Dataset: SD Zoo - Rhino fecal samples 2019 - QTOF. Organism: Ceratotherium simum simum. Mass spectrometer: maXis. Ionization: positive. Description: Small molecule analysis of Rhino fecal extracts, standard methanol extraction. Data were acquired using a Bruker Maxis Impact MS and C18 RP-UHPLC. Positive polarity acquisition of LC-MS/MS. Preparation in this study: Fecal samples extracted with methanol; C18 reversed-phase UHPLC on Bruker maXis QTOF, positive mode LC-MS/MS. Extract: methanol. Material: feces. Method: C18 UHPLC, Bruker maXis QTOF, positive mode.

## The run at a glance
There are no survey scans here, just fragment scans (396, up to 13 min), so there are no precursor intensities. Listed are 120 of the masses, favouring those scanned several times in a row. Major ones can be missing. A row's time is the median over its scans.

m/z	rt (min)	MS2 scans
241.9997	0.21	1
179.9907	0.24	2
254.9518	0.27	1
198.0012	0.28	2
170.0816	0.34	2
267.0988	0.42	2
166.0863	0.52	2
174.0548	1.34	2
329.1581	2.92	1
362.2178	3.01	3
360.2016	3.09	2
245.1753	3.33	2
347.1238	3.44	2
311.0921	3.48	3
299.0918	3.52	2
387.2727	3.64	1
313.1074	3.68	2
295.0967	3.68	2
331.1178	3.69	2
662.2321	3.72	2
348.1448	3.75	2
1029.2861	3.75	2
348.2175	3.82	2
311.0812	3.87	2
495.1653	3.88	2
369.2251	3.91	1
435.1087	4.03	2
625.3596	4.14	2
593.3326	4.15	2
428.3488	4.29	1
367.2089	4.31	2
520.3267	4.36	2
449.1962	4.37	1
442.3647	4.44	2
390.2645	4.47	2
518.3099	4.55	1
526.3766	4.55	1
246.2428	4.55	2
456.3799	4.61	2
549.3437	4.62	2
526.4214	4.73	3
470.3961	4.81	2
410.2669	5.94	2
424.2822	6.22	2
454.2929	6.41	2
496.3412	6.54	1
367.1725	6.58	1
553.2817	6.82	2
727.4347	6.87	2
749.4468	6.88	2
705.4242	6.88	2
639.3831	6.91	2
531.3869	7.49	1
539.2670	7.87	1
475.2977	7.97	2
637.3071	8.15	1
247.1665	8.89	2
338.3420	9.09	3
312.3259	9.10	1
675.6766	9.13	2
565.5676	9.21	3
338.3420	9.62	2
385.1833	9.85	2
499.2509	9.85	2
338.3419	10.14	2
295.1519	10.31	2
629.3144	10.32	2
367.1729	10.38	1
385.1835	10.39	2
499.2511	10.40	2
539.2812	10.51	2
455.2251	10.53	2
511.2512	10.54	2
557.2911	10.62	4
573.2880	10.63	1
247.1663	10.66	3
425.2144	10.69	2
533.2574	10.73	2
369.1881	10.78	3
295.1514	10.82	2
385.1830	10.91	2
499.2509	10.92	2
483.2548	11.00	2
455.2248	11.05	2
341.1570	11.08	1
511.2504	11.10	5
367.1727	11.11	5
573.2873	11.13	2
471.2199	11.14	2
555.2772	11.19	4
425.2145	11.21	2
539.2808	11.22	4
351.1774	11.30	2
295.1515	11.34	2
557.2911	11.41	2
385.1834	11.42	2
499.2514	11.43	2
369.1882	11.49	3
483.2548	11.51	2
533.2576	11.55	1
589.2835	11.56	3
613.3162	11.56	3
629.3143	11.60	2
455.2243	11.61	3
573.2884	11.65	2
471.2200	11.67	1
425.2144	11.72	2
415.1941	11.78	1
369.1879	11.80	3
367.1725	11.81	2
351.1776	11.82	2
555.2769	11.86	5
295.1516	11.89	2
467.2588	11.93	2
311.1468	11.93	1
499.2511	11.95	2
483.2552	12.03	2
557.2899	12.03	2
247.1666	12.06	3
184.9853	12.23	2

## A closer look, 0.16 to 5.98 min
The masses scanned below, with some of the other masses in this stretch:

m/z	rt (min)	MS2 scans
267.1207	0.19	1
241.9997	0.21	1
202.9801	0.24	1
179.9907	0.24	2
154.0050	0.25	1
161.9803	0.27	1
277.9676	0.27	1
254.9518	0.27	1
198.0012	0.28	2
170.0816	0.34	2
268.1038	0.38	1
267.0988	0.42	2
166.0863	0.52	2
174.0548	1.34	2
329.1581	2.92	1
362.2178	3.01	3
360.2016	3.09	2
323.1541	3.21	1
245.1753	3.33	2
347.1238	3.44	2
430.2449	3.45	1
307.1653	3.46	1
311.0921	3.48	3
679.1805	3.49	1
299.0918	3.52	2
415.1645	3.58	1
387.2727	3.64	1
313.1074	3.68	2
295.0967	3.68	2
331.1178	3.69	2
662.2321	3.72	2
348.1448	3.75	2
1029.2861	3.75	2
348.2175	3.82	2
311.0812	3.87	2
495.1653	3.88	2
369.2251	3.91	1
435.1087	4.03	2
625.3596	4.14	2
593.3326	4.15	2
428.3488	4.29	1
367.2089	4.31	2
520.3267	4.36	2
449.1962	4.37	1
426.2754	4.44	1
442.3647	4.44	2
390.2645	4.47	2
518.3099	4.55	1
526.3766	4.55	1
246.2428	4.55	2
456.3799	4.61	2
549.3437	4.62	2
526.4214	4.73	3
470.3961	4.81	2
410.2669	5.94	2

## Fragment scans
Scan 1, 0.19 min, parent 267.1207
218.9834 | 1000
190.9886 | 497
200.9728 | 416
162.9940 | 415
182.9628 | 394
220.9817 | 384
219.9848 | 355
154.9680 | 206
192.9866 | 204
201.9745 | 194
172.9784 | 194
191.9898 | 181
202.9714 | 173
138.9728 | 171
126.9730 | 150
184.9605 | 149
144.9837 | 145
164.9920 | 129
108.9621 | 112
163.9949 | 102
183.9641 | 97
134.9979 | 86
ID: Best ion formula, uncertain: C10H15N6O3+. This scan alone may not settle the call. Much of the strong signal is not assigned to this ion.

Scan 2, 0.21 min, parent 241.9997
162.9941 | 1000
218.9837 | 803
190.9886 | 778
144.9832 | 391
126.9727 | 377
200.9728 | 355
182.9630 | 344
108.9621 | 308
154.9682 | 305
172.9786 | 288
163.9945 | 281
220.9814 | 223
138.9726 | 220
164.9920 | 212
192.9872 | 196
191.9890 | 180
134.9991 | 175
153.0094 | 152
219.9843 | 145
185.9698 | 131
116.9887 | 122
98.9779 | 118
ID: Likely inorganic or metal-containing ion.

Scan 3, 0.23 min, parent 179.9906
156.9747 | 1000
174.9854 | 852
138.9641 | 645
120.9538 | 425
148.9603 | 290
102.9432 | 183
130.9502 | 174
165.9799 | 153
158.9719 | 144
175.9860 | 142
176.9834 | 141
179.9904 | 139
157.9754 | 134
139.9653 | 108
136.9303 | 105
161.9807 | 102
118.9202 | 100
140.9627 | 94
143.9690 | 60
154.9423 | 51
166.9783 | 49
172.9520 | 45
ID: Likely inorganic or metal-containing ion.

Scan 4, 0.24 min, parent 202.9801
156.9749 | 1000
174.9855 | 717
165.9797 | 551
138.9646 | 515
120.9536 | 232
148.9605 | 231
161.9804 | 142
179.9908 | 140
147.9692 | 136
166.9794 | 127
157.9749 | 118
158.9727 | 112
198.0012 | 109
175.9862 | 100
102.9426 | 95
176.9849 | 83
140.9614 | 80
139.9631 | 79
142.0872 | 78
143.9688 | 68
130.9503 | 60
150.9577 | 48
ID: Likely inorganic or metal-containing ion.

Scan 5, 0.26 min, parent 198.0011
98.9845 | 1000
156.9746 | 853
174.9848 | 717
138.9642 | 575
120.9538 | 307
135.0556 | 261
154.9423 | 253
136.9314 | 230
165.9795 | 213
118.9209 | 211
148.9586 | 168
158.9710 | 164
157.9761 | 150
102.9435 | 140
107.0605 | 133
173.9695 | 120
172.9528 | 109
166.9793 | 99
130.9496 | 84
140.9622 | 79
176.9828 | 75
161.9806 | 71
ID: Likely inorganic or metal-containing ion.

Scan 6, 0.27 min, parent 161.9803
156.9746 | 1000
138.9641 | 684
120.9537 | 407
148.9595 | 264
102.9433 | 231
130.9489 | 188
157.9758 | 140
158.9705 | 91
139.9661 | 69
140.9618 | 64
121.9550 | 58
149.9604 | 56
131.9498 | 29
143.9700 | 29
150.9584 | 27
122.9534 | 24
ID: Likely inorganic or metal-containing ion.

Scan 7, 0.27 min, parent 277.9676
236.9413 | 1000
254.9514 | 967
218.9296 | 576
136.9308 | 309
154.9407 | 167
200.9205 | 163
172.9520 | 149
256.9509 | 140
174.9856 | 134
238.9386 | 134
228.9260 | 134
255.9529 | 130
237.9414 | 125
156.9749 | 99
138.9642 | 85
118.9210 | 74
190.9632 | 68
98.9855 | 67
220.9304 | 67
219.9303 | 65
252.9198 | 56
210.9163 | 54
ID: Likely inorganic or metal-containing ion.

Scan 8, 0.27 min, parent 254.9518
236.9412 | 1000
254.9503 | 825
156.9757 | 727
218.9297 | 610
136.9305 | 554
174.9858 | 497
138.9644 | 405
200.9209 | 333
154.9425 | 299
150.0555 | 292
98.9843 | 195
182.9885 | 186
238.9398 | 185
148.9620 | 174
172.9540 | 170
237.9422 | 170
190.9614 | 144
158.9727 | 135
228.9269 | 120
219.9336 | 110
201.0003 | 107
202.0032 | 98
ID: Likely inorganic or metal-containing ion.

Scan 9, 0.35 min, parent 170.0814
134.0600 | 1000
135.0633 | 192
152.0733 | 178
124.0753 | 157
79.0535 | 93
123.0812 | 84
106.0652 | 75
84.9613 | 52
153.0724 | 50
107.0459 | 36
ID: Putatively pyridoxine (C8H11NO3, [M+H]+): Cc1ncc(CO)c(CO)c1O. Belongs to Organoheterocyclic compounds > Pyridines and derivatives.
Peak assignments: 79.0535 = C6H7+; 106.0652 = C7H8N+; 124.0753 = C7H10NO+; 134.0600 = C8H8NO+

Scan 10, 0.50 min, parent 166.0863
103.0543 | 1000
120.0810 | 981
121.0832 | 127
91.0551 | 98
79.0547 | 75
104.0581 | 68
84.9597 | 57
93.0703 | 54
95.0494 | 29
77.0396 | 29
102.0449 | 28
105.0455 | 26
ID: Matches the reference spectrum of Phenylalanine. Formula C9H11NO2, ion [M+H]+, structure NC(Cc1ccccc1)C(=O)O. (Organic acids and derivatives > Carboxylic acids and derivatives).
Peak assignments: 79.0547 = C6H7+ from *c1ccccc1; 91.0551 = C7H7+ benzyl/tropylium; 93.0703 = C7H9+ from *Cc1ccccc1; 103.0543 = C8H7+; 120.0810 = C8H10N+ phenylalanine immonium

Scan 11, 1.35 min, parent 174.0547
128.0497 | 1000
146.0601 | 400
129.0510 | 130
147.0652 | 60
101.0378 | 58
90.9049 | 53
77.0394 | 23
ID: The ion is C10H8NO2+. Likely class: Indoles and derivatives.
Peak assignments: 101.0378 = C8H5+; 128.0497 = C9H6N+; 146.0601 = C9H8NO+

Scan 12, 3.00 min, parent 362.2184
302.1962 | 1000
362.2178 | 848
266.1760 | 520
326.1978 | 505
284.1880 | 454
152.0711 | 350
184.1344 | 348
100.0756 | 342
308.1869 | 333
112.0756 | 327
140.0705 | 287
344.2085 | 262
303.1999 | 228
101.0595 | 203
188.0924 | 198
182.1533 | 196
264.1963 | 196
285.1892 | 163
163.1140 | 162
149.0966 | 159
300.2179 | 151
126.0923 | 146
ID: Likely formula C17H31NO7 ([M+H]+, ion C17H32NO7+).
Peak assignments: 100.0756 = C5H10NO+; 101.0595 = C5H9O2+; 112.0756 = C6H10NO+; 126.0923 = C7H12NO+; 140.0705 = C7H10NO2+; 149.0966 = C10H13O+; 152.0711 = C8H10NO2+; 182.1533 = C11H20NO+; 184.1344 = C10H18NO2+; 188.0924 = C8H14NO4+; 264.1963 = C16H26NO2+; 266.1760 = C15H24NO3+; 284.1880 = C15H26NO4+; 300.2179 = C16H30NO4+; 302.1962 = C15H28NO5+; 308.1869 = C17H26NO4+; 326.1978 = C17H28NO5+; 344.2085 = C17H30NO6+; 362.2178 = precursor

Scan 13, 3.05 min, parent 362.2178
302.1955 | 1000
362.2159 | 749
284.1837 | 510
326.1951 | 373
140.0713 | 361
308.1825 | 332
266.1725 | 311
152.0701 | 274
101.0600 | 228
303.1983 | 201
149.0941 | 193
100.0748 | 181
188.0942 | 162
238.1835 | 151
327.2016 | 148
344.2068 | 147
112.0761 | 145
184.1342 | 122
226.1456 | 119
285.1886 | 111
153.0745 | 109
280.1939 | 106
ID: Likely formula C17H31NO7 ([M+H]+, ion C17H32NO7+).
Peak assignments: 100.0748 = C5H10NO+; 101.0600 = C5H9O2+; 112.0761 = C6H10NO+; 140.0713 = C7H10NO2+; 152.0701 = C8H10NO2+; 184.1342 = C10H18NO2+; 226.1456 = C12H20NO3+; 284.1837 = C15H26NO4+; 302.1955 = C15H28NO5+; 326.1951 = C17H28NO5+; 344.2068 = C17H30NO6+; 362.2159 = precursor

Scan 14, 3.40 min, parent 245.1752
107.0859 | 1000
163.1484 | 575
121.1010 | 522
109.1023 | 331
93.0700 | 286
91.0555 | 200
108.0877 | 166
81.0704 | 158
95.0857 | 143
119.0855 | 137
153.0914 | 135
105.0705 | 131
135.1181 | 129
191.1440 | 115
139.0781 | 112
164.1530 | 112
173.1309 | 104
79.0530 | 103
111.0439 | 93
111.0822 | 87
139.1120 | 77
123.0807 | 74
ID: Likely formula C13H24O4 ([M+H]+, ion C13H25O4+).
Peak assignments: 81.0704 = C6H9+; 91.0555 = C7H7+; 93.0700 = C7H9+; 95.0857 = C7H11+; 105.0705 = C8H9+; 107.0859 = C8H11+; 109.1023 = C8H13+; 111.0439 = C6H7O2+; 119.0855 = C9H11+; 121.1010 = C9H13+; 123.0807 = C8H11O+; 135.1181 = C10H15+; 139.1120 = C9H15O+; 163.1484 = C12H19+; 191.1440 = C13H19O+

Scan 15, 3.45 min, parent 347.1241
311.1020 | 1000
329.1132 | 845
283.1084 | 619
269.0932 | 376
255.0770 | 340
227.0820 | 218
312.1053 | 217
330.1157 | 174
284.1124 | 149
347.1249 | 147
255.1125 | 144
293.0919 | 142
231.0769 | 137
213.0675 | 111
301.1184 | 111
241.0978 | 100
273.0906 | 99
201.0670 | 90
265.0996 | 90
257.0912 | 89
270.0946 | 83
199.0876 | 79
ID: Likely formula C17H18N2O6 ([M+H]+, ion C17H19N2O6+).
Peak assignments: 199.0876 = C12H11N2O+; 201.0670 = C11H9N2O2+; 213.0675 = C12H9N2O2+; 227.0820 = C13H11N2O2+; 231.0769 = C12H11N2O3+; 241.0978 = C14H13N2O2+; 255.0770 = C14H11N2O3+; 257.0912 = C14H13N2O3+; 269.0932 = C15H13N2O3+; 283.1084 = C16H15N2O3+; 293.0919 = C17H13N2O3+; 301.1184 = C16H17N2O4+; 311.1020 = C17H15N2O4+; 329.1132 = C17H17N2O5+; 347.1249 = precursor

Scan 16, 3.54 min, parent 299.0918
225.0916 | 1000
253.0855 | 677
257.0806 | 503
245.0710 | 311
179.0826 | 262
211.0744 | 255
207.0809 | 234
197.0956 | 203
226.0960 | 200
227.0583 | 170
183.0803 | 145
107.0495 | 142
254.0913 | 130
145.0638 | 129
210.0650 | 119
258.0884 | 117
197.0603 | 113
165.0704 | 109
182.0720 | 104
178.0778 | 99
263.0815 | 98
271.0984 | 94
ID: The ion is C17H15O5+.
Peak assignments: 107.0495 = C7H7O+; 145.0638 = C10H9O+; 165.0704 = C13H9+; 183.0803 = C13H11O+; 197.0603 = C13H9O2+; 197.0956 = C14H13O+; 207.0809 = C15H11O+; 211.0744 = C14H11O2+; 225.0916 = C15H13O2+; 253.0855 = C16H13O3+; 257.0806 = C15H13O4+; 271.0984 = C16H15O4+
Candidates for C17H14O5 [M+H]+, with the chance of each: O=C1C=C(c2ccc(O)cc2O)C(Cc2ccc(O)cc2)O1, p=0.05; Eutypoid C, O=C1OCC(Cc2ccc(O)c(O)c2)=C1c1ccc(O)cc1, p=0.03; Ornatipolide, O=C1Cc2ccc(cc2)Oc2cc(ccc2O)CCOC1=O, p=0.03; something else, p=0.89

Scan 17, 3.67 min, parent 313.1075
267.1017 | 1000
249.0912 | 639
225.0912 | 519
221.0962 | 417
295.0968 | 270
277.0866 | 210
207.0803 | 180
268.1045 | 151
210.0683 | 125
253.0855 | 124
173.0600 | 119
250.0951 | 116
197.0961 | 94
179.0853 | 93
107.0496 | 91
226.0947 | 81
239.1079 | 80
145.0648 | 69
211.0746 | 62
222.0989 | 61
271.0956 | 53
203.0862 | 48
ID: The ion is C18H17O5+.
Peak assignments: 107.0496 = C7H7O+; 145.0648 = C10H9O+; 173.0600 = C11H9O2+; 179.0853 = C14H11+; 197.0961 = C14H13O+; 203.0862 = C16H11+; 207.0803 = C15H11O+; 221.0962 = C16H13O+; 225.0912 = C15H13O2+; 239.1079 = C16H15O2+; 249.0912 = C17H13O2+; 253.0855 = C16H13O3+; 267.1017 = C17H15O3+; 271.0956 = C16H15O4+; 277.0866 = C18H13O3+; 295.0968 = C18H15O4+

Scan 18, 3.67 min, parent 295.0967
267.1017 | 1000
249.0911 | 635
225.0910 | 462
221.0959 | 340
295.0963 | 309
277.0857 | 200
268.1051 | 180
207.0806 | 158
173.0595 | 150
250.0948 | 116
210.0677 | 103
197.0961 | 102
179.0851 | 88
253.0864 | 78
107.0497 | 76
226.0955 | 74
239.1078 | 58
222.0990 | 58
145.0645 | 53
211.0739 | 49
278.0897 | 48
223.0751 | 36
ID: The ion is C18H15O4+.
Peak assignments: 107.0497 = C7H7O+; 145.0645 = C10H9O+; 173.0595 = C11H9O2+; 179.0851 = C14H11+; 197.0961 = C14H13O+; 207.0806 = C15H11O+; 221.0959 = C16H13O+; 225.0910 = C15H13O2+; 239.1078 = C16H15O2+; 249.0911 = C17H13O2+; 253.0864 = C16H13O3+; 267.1017 = C17H15O3+; 277.0857 = C18H13O3+; 295.0963 = precursor

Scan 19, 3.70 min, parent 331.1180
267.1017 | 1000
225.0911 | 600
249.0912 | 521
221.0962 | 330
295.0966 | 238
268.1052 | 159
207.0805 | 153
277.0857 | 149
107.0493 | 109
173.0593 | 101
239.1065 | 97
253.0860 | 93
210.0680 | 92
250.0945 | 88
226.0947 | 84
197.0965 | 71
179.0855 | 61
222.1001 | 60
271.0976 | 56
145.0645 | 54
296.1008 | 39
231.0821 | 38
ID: Likely formula C18H18O6 ([M+H]+, ion C18H19O6+).
Peak assignments: 107.0493 = C7H7O+; 145.0645 = C10H9O+; 173.0593 = C11H9O2+; 179.0855 = C14H11+; 197.0965 = C14H13O+; 207.0805 = C15H11O+; 221.0962 = C16H13O+; 225.0911 = C15H13O2+; 239.1065 = C16H15O2+; 249.0912 = C17H13O2+; 253.0860 = C16H13O3+; 267.1017 = C17H15O3+; 271.0976 = C16H15O4+; 277.0857 = C18H13O3+; 295.0966 = C18H15O4+

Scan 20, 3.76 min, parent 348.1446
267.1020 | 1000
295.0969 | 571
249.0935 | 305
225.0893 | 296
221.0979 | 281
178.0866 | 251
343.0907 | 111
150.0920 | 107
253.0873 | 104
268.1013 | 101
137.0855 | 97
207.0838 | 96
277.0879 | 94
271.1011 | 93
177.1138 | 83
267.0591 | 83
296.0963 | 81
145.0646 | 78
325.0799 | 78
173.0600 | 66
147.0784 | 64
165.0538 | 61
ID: Comes out with scan 19, and the two masses fit one molecule, C18H18O6, as [M+H]+ there and [M+NH4]+ here. That would make the ion C18H22NO6+.
Peak assignments: 145.0646 = C10H9O+; 150.0920 = C9H12NO+; 165.0538 = C9H9O3+; 173.0600 = C11H9O2+; 178.0866 = C10H12NO2+; 221.0979 = C16H13O+; 253.0873 = C16H13O3+; 267.1020 = C17H15O3+; 277.0879 = C18H13O3+; 295.0969 = C18H15O4+

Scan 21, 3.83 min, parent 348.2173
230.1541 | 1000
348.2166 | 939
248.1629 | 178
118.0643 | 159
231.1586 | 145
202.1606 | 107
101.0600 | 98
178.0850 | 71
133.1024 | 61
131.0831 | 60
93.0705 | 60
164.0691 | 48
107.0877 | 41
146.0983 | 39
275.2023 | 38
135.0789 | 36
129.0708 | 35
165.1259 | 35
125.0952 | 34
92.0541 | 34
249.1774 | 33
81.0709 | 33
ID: The ion is C20H30NO4+.
Peak assignments: 93.0705 = C7H9+; 101.0600 = C5H9O2+; 118.0643 = C8H8N+; 133.1024 = C10H13+; 178.0850 = C10H12NO2+; 202.1606 = C14H20N+; 230.1541 = C15H20NO+; 248.1629 = C15H22NO2+; 348.2166 = precursor

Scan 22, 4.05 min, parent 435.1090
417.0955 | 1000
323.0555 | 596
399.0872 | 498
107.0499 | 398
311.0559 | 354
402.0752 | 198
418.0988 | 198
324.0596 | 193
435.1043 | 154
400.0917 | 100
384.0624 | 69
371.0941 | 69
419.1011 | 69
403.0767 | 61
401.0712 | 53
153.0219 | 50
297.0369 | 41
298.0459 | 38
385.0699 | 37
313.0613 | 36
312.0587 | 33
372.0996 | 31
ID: Likely formula C24H18O8 ([M+H]+, ion C24H19O8+).
Peak assignments: 107.0499 = C7H7O+; 311.0559 = C17H11O6+; 323.0555 = C18H11O6+; 371.0941 = C23H15O5+; 399.0872 = C24H15O6+; 417.0955 = C24H17O7+; 435.1043 = precursor

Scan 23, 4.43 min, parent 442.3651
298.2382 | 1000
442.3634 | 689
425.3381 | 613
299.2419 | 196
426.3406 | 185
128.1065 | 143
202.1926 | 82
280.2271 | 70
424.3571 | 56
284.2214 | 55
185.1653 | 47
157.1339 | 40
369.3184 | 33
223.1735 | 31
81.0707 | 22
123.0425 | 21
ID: Likely formula C24H47N3O4 ([M+H]+, ion C24H48N3O4+). Likely class: Fatty Acyls.
Peak assignments: 128.1065 = C7H14NO+; 185.1653 = C10H21N2O+; 202.1926 = C10H24N3O+; 280.2271 = C17H30NO2+; 284.2214 = C16H30NO3+; 298.2382 = C17H32NO3+; 424.3571 = C24H46N3O3+; 425.3381 = C24H45N2O4+; 442.3634 = precursor

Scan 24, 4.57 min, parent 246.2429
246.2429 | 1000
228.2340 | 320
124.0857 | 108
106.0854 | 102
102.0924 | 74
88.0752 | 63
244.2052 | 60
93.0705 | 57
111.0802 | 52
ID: The ion is C14H32NO2+.
Peak assignments: 93.0705 = C7H9+; 111.0802 = C7H11O+; 228.2340 = C14H30NO+; 246.2429 = precursor

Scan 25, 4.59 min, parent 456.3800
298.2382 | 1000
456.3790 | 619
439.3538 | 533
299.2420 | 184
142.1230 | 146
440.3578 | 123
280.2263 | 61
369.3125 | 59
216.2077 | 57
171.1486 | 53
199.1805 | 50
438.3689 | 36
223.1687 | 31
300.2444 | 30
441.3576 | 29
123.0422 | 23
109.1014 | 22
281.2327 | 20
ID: Likely formula C25H49N3O4 ([M+H]+, ion C25H50N3O4+). Likely class: Fatty Acyls.
Peak assignments: 142.1230 = C8H16NO+; 171.1486 = C9H19N2O+; 199.1805 = C11H23N2O+; 216.2077 = C11H26N3O+; 280.2263 = C17H30NO2+; 298.2382 = C17H32NO3+; 369.3125 = C21H41N2O3+; 439.3538 = C25H47N2O4+; 456.3790 = precursor

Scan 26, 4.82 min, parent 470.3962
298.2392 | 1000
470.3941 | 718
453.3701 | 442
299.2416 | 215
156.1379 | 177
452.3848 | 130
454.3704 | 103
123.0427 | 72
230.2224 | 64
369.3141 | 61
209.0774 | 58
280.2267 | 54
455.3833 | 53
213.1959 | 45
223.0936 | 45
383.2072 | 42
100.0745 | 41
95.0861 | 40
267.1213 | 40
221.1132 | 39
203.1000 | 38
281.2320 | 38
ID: Best ion formula, uncertain: C26H52N3O4+.
Peak assignments: 95.0861 = C7H11+; 156.1379 = C9H18NO+; 213.1959 = C12H25N2O+; 230.2224 = C12H28N3O+; 280.2267 = C17H30NO2+; 298.2392 = C17H32NO3+; 452.3848 = C26H50N3O3+; 453.3701 = C26H49N2O4+; 470.3941 = precursor

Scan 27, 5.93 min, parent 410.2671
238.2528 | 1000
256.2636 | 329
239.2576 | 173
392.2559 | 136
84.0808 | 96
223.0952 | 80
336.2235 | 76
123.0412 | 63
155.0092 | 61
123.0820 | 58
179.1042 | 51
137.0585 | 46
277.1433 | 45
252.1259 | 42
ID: Lipid LPE O-14:1 (C19H40NO6P, [M+H]+); chains and positions are not fixed.
Peak assignments: 84.0808 = C5H10N+; 155.0092 = C3H8O5P+; 238.2528 = C16H32N+; 256.2636 = C16H34NO+; 392.2559 = C19H39NO5P+

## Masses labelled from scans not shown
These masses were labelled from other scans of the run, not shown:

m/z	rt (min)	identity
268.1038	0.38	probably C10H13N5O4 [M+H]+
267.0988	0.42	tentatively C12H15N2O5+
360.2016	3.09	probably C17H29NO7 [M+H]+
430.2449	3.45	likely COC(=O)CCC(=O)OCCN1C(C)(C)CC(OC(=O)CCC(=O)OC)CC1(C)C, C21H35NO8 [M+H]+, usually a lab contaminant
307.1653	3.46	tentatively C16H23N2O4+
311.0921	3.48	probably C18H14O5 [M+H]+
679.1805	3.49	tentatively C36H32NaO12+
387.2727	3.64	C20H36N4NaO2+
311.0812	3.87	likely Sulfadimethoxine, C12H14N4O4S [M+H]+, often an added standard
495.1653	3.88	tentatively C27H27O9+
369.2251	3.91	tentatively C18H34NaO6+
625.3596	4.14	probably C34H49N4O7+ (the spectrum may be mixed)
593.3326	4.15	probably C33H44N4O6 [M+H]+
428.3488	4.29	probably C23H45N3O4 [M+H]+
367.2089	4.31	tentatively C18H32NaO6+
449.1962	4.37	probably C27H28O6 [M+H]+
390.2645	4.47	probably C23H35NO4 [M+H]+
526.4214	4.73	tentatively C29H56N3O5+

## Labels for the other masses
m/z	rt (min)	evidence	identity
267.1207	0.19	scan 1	tentatively C10H15N6O3+ (the spectrum may be mixed)
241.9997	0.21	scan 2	probably an inorganic or metal-containing ion
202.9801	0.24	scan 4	probably an inorganic or metal-containing ion
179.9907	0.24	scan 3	probably an inorganic or metal-containing ion
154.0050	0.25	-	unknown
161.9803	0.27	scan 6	probably an inorganic or metal-containing ion
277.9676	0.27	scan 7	probably an inorganic or metal-containing ion
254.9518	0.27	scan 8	probably an inorganic or metal-containing ion
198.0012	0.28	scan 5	probably an inorganic or metal-containing ion
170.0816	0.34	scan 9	putatively pyridoxine, C8H11NO3 [M+H]+
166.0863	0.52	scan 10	putatively Phenylalanine, C9H11NO2 [M+H]+
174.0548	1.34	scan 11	C10H8NO2+
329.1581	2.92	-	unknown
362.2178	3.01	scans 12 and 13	probably C17H31NO7 [M+H]+
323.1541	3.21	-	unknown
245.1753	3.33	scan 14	probably C13H24O4 [M+H]+
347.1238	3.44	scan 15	probably C17H18N2O6 [M+H]+
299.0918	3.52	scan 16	C17H15O5+
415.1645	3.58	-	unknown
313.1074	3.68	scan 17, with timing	probably [M+H-H2O]+ of the molecule that gives 331.1178 (C18H18O6)
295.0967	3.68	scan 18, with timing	probably [M+H-2H2O]+ of the molecule that gives 331.1178 (C18H18O6)
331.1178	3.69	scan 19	probably C18H18O6 [M+H]+
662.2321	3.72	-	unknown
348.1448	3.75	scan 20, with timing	probably [M+NH4]+ of the molecule that gives 331.1178 (C18H18O6)
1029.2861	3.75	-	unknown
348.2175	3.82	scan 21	C20H30NO4+
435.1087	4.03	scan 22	probably C24H18O8 [M+H]+
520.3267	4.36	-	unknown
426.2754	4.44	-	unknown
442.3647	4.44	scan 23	probably C24H47N3O4 [M+H]+
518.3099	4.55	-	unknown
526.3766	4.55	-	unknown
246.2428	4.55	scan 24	C14H32NO2+
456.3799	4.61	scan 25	probably C25H49N3O4 [M+H]+
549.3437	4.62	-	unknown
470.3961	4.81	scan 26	tentatively C26H52N3O4+
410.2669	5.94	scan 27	LPE O-14:1, C19H40NO6P [M+H]+

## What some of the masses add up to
- At 3.69 min, 4 masses probably come from one molecule, C18H18O6: 331.1178 [M+H]+, 348.1448 [M+NH4]+, 313.1074 [M+H-H2O]+ and 295.0967 [M+H-2H2O]+.